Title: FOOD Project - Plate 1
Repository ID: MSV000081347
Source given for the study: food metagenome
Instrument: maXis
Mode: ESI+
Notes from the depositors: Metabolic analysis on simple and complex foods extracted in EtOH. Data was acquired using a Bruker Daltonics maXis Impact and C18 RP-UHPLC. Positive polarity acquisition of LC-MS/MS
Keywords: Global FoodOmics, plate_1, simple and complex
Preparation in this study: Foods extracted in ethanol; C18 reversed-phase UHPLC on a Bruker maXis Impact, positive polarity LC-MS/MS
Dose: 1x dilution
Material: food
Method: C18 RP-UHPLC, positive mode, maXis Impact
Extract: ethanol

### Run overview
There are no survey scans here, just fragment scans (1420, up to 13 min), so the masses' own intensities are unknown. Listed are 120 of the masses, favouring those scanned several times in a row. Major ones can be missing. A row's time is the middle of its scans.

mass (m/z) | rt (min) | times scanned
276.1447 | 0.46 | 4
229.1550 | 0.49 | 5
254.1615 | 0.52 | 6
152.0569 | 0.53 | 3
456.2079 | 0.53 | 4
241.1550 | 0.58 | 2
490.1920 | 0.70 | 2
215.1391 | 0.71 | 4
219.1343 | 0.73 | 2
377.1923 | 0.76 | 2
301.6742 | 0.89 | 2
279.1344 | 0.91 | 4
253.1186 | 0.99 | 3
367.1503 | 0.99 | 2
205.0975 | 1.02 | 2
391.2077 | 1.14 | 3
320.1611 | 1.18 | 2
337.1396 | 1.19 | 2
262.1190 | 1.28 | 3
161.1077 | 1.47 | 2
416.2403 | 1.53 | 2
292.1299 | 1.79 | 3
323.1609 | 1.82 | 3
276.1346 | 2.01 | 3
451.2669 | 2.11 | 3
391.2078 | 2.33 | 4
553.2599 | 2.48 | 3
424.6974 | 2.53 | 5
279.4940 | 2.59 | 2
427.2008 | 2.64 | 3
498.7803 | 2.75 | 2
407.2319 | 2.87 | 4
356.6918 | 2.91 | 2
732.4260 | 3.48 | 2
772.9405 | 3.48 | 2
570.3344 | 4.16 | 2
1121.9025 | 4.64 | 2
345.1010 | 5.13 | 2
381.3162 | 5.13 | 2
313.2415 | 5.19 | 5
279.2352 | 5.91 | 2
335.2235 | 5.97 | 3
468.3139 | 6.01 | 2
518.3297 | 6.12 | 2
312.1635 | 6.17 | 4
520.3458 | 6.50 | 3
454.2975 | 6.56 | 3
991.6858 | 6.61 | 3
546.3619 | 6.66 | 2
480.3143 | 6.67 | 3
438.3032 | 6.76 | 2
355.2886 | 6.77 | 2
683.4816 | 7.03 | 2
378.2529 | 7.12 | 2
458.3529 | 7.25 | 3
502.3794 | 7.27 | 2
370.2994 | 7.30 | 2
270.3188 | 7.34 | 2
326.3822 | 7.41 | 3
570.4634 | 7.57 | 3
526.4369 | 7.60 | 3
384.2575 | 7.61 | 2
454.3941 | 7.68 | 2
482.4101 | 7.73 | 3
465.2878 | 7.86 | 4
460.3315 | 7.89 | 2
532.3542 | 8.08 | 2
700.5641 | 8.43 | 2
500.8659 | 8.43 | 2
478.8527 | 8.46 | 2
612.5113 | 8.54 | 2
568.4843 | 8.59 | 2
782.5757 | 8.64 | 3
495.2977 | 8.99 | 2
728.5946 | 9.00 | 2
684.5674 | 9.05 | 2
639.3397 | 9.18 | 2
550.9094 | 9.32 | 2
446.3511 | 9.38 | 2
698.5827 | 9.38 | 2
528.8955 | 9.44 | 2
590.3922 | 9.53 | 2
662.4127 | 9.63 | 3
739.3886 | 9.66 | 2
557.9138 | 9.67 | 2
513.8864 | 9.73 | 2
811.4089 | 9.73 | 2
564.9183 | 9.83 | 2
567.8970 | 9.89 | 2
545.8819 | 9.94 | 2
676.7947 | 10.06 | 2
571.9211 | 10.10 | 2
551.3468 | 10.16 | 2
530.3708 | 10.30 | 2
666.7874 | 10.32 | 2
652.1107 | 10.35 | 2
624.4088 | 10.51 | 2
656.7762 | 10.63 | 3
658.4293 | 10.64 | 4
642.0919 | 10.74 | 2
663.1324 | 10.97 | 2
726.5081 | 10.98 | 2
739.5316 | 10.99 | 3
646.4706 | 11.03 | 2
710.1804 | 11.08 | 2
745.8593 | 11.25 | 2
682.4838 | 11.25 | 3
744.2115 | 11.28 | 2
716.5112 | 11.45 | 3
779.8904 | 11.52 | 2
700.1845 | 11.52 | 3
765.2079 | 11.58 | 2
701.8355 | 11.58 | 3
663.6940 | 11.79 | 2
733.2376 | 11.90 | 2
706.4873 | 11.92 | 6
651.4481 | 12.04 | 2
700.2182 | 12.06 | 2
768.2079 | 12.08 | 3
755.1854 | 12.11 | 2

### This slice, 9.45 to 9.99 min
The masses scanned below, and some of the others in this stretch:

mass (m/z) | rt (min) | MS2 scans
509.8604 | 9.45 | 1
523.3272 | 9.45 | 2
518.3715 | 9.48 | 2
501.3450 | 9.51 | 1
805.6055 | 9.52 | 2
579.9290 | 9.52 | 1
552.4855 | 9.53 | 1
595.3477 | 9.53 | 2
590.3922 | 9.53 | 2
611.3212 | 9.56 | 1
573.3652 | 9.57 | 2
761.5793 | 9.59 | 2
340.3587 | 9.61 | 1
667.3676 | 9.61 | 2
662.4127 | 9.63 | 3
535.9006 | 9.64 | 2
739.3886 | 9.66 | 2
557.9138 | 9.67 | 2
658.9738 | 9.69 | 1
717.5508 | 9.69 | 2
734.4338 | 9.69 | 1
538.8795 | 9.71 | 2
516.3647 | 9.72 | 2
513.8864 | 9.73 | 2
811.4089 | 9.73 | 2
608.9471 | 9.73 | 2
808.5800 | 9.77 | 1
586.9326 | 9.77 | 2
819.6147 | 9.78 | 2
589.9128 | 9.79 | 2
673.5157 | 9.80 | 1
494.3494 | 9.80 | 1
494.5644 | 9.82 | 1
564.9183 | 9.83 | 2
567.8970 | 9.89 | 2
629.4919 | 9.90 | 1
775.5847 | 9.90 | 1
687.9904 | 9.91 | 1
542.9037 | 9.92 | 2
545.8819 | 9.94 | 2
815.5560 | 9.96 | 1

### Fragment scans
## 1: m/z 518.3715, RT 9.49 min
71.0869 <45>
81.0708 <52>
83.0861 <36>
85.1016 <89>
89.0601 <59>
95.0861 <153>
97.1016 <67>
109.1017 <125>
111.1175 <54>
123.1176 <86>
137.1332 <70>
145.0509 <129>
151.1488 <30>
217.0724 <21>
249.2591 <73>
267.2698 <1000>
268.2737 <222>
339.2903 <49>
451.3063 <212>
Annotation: C27H52NO8+; most likely C27H48O8 as [M+NH4]+. No structure assigned. This ion alone may not settle the call.
Peaks: 71.0869: C5H11+; 81.0708: C6H9+; 85.1016: C6H13+; 95.0861: C7H11+; 97.1016: C7H13+; 109.1017: C8H13+; 111.1175: C8H15+; 123.1176: C9H15+; 137.1332: C10H17+; 145.0509: C6H9O4+; 249.2591: C18H33+; 267.2698: C18H35O+; 339.2903: C21H39O3+ (C6H13NO5 lost); 451.3063: C26H43O6+

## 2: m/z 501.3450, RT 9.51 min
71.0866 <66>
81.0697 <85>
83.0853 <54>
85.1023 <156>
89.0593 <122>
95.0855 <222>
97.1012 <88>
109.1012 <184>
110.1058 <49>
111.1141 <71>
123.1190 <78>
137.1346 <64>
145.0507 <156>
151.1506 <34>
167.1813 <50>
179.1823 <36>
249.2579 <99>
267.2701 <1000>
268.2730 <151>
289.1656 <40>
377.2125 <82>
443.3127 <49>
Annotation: Comes out with scan 1, and together they fit one molecule, C27H48O8, as [M+NH4]+ there and [M+H]+ here. So this ion is probably C27H49O8+.
Chance of each structure for C27H48O8 [M+H]+: CC(C)CCCCCCCCCCCCCCC(=O)OC(C)C(=O)OC(C)C(=O)OC(C)C(=O)O: 0.13; CCCCCCCCCCCCCCCCCC(=O)OC(C)C(=O)OC(C)C(=O)OC(C)C(=O)O: 0.12; not listed: 0.75
Peaks: 71.0866: C5H11+; 81.0697: C6H9+; 83.0853: C6H11+; 85.1023: C6H13+; 95.0855: C7H11+; 97.1012: C7H13+; 109.1012: C8H13+; 145.0507: C6H9O4+; 249.2579: C18H33+; 267.2701: C18H35O+

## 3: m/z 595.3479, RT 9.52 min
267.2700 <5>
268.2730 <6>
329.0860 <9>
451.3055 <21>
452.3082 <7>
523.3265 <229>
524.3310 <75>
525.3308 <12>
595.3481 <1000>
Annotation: C30H52NaO10+; most likely C30H52O10 as [M+Na]+. No structure assigned.
Chance of each structure for C30H52O10 [M+Na]+: CC(C)CCCCCCCCCCCCCCC(=O)OC(C)C(=O)OC(C)C(=O)OC(C)C(=O)OC(C)C(=O)O: 0.23; CCCCCCCCCCCCCCCCCC(=O)OC(C)C(=O)OC(C)C(=O)OC(C)C(=O)OC(C)C(=O)O: 0.15; not listed: 0.62

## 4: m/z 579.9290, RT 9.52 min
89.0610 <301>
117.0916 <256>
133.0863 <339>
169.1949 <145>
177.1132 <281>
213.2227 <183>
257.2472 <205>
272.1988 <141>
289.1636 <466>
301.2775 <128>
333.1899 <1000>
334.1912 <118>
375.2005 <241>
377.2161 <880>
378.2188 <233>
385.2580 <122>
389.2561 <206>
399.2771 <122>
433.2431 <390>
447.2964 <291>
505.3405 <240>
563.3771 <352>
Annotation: Low-mass fragments fit 169.1949 C12H25+, 89.0610 C4H9O2+.

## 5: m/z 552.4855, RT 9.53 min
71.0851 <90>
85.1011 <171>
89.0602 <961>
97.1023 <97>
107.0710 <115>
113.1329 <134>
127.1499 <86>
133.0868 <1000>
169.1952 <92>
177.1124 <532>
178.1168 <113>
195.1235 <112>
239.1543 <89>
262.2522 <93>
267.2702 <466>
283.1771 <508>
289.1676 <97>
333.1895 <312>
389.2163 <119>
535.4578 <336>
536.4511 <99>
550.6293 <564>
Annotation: [M+NH4]+ of C30H62O7; a weak lead is CCCCCCCCCCCCCCCCCCOCCOCCOCCOCCOCCOCCO or something close to it.
Chance of each structure for C30H62O7 [M+NH4]+: CCCCCCCCCCCCCCCCCCOCCOCCOCCOCCOCCOCCO: 0.38; not listed: 0.62
Peaks: 71.0851: C5H11+; 85.1011: C6H13+; 97.1023: C7H13+; 107.0710: C4H11O3+; 113.1329: C8H17+; 169.1952: C12H25+; 195.1235: C8H19O5+; 262.2522: C18H32N+; 267.2702: C18H35O+; 283.1771: C12H27O7+; 535.4578: C30H63O7+ (NH3 lost); 536.4511: C29H62NO7+ (CH4 lost)

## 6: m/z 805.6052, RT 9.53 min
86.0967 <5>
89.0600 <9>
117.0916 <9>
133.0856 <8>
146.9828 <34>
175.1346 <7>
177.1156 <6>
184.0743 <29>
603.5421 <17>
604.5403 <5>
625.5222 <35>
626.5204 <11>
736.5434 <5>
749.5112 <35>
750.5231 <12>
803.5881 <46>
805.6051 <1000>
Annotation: Low-mass fragments fit 89.0600 C4H9O2+, 86.0967 C5H12N+.

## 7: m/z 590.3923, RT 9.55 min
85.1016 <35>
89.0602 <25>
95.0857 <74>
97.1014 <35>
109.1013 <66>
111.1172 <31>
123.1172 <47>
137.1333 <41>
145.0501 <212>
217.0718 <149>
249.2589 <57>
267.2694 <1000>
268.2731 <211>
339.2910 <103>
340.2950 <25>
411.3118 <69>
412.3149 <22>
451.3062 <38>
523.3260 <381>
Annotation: Comes out with scan 3, and the two masses fit one molecule, C30H52O10, as [M+Na]+ there and [M+NH4]+ here. That would make the ion C30H56NO10+.
Peaks: 95.0857: C7H11+; 109.1013: C8H13+; 123.1172: C9H15+; 137.1333: C10H17+; 145.0501: C6H9O4+; 217.0718: C9H13O6+; 249.2589: C18H33+; 267.2694: C18H35O+; 339.2910: C21H39O3+; 411.3118: C24H43O5+ (C6H13NO5 lost); 523.3260: C29H47O8+

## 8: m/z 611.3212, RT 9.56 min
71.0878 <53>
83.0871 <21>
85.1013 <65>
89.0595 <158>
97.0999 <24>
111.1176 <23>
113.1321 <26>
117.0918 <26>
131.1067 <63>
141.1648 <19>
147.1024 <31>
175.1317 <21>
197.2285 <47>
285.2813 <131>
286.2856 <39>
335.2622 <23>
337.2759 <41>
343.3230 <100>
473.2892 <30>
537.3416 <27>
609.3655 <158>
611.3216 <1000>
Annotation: Elutes with scan 3, and together they fit one molecule, C30H52O10, as [M+Na]+ there and [M+K]+ here. That would make the ion C30H52KO10+.
Peaks: 85.1013: C6H13+; 89.0595: C4H9O2+; 97.0999: C7H13+; 111.1176: C8H15+; 113.1321: C8H17+; 117.0918: C6H13O2+; 131.1067: C7H15O2+; 141.1648: C10H21+; 147.1024: C7H15O3+; 175.1317: C9H19O3+; 285.2813: C18H37O2+; 337.2759: C21H37O3+; 343.3230: C21H43O3+; 537.3416: C30H49O8+; 611.3216: precursor

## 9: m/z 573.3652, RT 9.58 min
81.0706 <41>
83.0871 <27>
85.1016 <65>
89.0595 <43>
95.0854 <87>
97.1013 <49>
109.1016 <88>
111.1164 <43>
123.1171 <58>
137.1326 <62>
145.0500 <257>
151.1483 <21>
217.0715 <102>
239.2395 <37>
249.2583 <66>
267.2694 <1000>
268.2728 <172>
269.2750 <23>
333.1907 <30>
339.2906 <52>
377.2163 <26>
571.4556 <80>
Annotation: Elutes with scan 3, and the two masses fit one molecule, C30H52O10, as [M+Na]+ there and [M+H]+ here. [M+H]+ of C30H52O10; a weak lead is CC(C)CCCCCCCCCCCCCCC(=O)OC(C)C(=O)OC(C)C(=O)OC(C)C(=O)OC(C)C(=O)O or something close to it.
Chance of each structure for C30H52O10 [M+H]+: CC(C)CCCCCCCCCCCCCCC(=O)OC(C)C(=O)OC(C)C(=O)OC(C)C(=O)OC(C)C(=O)O: 0.27; CCCCCCCCCCCCCCCCCC(=O)OC(C)C(=O)OC(C)C(=O)OC(C)C(=O)OC(C)C(=O)O: 0.19; not listed: 0.54
Peaks: 81.0706: C6H9+; 85.1016: C6H13+; 89.0595: C4H9O2+; 95.0854: C7H11+; 97.1013: C7H13+; 109.1016: C8H13+; 111.1164: C8H15+; 123.1171: C9H15+; 137.1326: C10H17+; 145.0500: C6H9O4+; 217.0715: C9H13O6+; 249.2583: C18H33+; 267.2694: C18H35O+; 339.2906: C21H39O3+

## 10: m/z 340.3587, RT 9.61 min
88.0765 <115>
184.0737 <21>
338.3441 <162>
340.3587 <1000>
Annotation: Tentative composition C22H46NO+.

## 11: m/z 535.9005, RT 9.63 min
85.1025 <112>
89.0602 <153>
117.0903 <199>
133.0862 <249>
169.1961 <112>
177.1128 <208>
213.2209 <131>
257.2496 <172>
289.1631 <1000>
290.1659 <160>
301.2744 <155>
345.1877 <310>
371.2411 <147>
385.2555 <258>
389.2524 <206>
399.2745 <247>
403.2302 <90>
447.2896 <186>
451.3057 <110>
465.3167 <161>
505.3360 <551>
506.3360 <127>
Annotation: Low-mass fragments fit 169.1961 C12H25+, 89.0602 C4H9O2+, 85.1025 C6H13+.

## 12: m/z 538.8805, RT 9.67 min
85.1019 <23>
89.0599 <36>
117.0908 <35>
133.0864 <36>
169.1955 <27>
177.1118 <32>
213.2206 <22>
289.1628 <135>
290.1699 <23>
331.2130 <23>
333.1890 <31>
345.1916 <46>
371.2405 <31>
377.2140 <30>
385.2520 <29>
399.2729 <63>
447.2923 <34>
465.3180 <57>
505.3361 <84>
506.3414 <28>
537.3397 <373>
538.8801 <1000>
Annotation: Low-mass fragments fit 169.1955 C12H25+, 89.0599 C4H9O2+, 85.1019 C6H13+.

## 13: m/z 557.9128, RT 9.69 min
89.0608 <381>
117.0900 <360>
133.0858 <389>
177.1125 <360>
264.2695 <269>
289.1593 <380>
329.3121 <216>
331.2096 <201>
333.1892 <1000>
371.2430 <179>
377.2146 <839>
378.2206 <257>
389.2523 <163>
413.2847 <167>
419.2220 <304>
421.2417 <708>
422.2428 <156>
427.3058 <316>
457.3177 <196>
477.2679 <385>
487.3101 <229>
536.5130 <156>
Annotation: Low-mass fragments fit 89.0608 C4H9O2+.

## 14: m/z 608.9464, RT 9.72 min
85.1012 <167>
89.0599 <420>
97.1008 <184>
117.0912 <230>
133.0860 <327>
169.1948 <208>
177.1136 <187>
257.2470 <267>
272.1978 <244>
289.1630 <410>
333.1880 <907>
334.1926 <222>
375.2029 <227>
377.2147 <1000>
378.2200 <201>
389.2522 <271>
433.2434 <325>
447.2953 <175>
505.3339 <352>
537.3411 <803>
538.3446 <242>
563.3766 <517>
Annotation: Low-mass fragments fit 169.1948 C12H25+, 97.1008 C7H13+, 89.0599 C4H9O2+, 85.1012 C6H13+.

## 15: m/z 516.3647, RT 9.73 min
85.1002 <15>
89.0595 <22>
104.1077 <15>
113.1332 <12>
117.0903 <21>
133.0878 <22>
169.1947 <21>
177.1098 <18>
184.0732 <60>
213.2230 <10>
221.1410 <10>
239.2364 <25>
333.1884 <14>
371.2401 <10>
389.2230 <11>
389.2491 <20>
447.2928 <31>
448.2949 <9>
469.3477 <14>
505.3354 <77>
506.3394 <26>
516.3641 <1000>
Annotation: Low-mass fragments fit 169.1947 C12H25+, 113.1332 C8H17+, 104.1077 C5H14NO+, 89.0595 C4H9O2+, 85.1002 C6H13+.

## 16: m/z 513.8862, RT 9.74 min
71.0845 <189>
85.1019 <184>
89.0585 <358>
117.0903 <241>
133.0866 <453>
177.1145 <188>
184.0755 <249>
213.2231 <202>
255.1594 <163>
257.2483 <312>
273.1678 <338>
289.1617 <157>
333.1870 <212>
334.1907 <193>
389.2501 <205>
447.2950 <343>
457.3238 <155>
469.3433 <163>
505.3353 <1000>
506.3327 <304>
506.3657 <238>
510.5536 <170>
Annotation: Low-mass fragments fit 89.0585 C4H9O2+, 85.1019 C6H13+, 71.0845 C5H11+.

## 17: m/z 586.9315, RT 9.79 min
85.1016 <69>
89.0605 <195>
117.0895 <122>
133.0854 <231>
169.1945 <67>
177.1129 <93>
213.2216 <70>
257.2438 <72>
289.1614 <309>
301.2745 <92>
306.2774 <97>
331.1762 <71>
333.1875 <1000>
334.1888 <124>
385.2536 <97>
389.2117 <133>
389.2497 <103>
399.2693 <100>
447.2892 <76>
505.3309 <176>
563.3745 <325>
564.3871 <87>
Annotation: Low-mass fragments fit 169.1945 C12H25+, 89.0605 C4H9O2+, 85.1016 C6H13+.

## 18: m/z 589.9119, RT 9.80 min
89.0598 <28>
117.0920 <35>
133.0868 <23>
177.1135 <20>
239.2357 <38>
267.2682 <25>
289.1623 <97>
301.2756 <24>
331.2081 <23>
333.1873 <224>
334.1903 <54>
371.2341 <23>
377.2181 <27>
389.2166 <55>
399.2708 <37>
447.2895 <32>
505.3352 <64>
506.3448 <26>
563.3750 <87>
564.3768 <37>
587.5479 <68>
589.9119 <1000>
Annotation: Low-mass fragments fit 89.0598 C4H9O2+.

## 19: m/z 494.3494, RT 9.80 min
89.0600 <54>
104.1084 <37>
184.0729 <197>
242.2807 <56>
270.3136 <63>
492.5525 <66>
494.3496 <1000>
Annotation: Low-mass fragments fit 104.1084 C5H14NO+, 89.0600 C4H9O2+.

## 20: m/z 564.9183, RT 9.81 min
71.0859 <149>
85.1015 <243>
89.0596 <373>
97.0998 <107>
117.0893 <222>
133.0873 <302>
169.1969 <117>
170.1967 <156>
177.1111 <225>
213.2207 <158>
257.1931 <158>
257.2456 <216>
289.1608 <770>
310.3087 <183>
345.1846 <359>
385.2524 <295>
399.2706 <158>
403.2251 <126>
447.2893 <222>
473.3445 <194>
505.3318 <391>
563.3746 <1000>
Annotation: Low-mass fragments fit 169.1969 C12H25+, 97.0998 C7H13+, 89.0596 C4H9O2+, 85.1015 C6H13+, 71.0859 C5H11+.

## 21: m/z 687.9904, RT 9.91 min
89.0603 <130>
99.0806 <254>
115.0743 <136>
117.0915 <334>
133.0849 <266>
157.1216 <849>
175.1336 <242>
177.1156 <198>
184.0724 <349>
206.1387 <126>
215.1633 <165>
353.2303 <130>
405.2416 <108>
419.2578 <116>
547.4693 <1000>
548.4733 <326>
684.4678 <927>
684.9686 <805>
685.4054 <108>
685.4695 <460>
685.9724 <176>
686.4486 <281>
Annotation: Low-mass fragments fit 89.0603 C4H9O2+.

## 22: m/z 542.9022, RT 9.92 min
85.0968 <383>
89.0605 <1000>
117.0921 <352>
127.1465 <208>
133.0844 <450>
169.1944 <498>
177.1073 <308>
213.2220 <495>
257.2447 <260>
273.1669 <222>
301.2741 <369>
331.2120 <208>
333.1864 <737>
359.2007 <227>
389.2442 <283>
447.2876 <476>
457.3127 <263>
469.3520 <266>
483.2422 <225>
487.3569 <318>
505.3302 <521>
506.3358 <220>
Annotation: Low-mass fragments fit 169.1944 C12H25+, 117.0921 C6H13O2+, 89.0605 C4H9O2+.

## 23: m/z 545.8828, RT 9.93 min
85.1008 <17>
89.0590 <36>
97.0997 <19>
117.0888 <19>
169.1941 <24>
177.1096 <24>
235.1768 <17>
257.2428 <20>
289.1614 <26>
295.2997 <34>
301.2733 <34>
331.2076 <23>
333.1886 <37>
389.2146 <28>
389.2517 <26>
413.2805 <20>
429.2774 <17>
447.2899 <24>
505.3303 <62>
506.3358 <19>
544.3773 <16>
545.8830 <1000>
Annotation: Low-mass fragments fit 169.1941 C12H25+, 89.0590 C4H9O2+, 85.1008 C6H13+.

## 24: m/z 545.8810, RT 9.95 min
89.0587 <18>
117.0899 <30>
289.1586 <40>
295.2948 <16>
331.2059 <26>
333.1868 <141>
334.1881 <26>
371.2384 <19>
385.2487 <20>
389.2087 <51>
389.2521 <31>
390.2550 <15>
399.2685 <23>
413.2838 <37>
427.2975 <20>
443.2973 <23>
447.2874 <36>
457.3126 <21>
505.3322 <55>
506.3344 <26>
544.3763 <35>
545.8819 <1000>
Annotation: Low-mass fragments fit 89.0587 C4H9O2+.

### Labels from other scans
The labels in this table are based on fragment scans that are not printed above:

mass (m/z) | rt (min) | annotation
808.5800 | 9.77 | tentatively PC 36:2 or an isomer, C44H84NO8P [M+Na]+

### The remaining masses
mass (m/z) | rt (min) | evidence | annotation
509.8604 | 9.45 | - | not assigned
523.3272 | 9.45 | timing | probably [M+Na]+ of the molecule that gives 518.3715 (C27H48O8)
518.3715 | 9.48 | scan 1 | probably C27H48O8 [M+NH4]+
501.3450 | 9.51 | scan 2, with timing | probably [M+H]+ of the molecule that gives 518.3715 (C27H48O8)
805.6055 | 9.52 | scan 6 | not assigned
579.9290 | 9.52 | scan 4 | not assigned
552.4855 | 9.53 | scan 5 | tentatively CCCCCCCCCCCCCCCCCCOCCOCCOCCOCCOCCOCCO or an isomer, C30H62O7 [M+NH4]+, usually a lab contaminant
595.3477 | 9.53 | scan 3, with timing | probably [M+Na]+ of the molecule that gives 573.3652 (C30H52O10)
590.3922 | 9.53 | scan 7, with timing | probably [M+NH4]+ of the molecule that gives 573.3652 (C30H52O10)
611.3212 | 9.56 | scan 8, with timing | probably [M+K]+ of the molecule that gives 573.3652 (C30H52O10)
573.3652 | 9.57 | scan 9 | tentatively CC(C)CCCCCCCCCCCCCCC(=O)OC(C)C(=O)OC(C)C(=O)OC(C)C(=O)OC(C)C(=O)O or an isomer, C30H52O10 [M+H]+
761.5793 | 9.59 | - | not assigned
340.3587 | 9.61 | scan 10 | tentatively C22H46NO+
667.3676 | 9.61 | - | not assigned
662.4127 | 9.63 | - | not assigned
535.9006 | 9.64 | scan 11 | not assigned
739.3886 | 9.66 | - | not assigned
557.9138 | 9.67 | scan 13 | not assigned
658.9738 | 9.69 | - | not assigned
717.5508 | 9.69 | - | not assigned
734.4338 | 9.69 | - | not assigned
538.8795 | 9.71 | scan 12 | not assigned
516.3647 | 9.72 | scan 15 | not assigned
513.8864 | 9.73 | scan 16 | not assigned
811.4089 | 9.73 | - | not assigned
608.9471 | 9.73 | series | probably an ethoxylated polymer, in a series with steps of C2H4O
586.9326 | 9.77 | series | probably an ethoxylated polymer, in a series with steps of C2H4O
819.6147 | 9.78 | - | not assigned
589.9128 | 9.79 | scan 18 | not assigned
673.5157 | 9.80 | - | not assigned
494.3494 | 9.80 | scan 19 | not assigned
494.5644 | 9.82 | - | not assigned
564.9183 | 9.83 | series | probably an ethoxylated polymer, in a series with steps of C2H4O
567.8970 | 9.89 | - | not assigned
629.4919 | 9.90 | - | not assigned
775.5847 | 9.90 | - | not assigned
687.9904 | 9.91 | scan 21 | not assigned
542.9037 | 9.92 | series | probably an ethoxylated polymer, in a series with steps of C2H4O
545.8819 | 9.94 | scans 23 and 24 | not assigned
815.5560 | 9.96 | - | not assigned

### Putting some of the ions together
- At 9.48 min, 3 masses probably come from one molecule, C27H48O8: 518.3715 [M+NH4]+, 501.3450 [M+H]+ and 523.3272 [M+Na]+.
- At 9.57 min, 4 masses probably come from one molecule, tentatively CC(C)CCCCCCCCCCCCCCC(=O)OC(C)C(=O)OC(C)C(=O)OC(C)C(=O)OC(C)C(=O)O or an isomer (C30H52O10): 573.3652 [M+H]+, 595.3477 [M+Na]+, 590.3922 [M+NH4]+ and 611.3212 [M+K]+.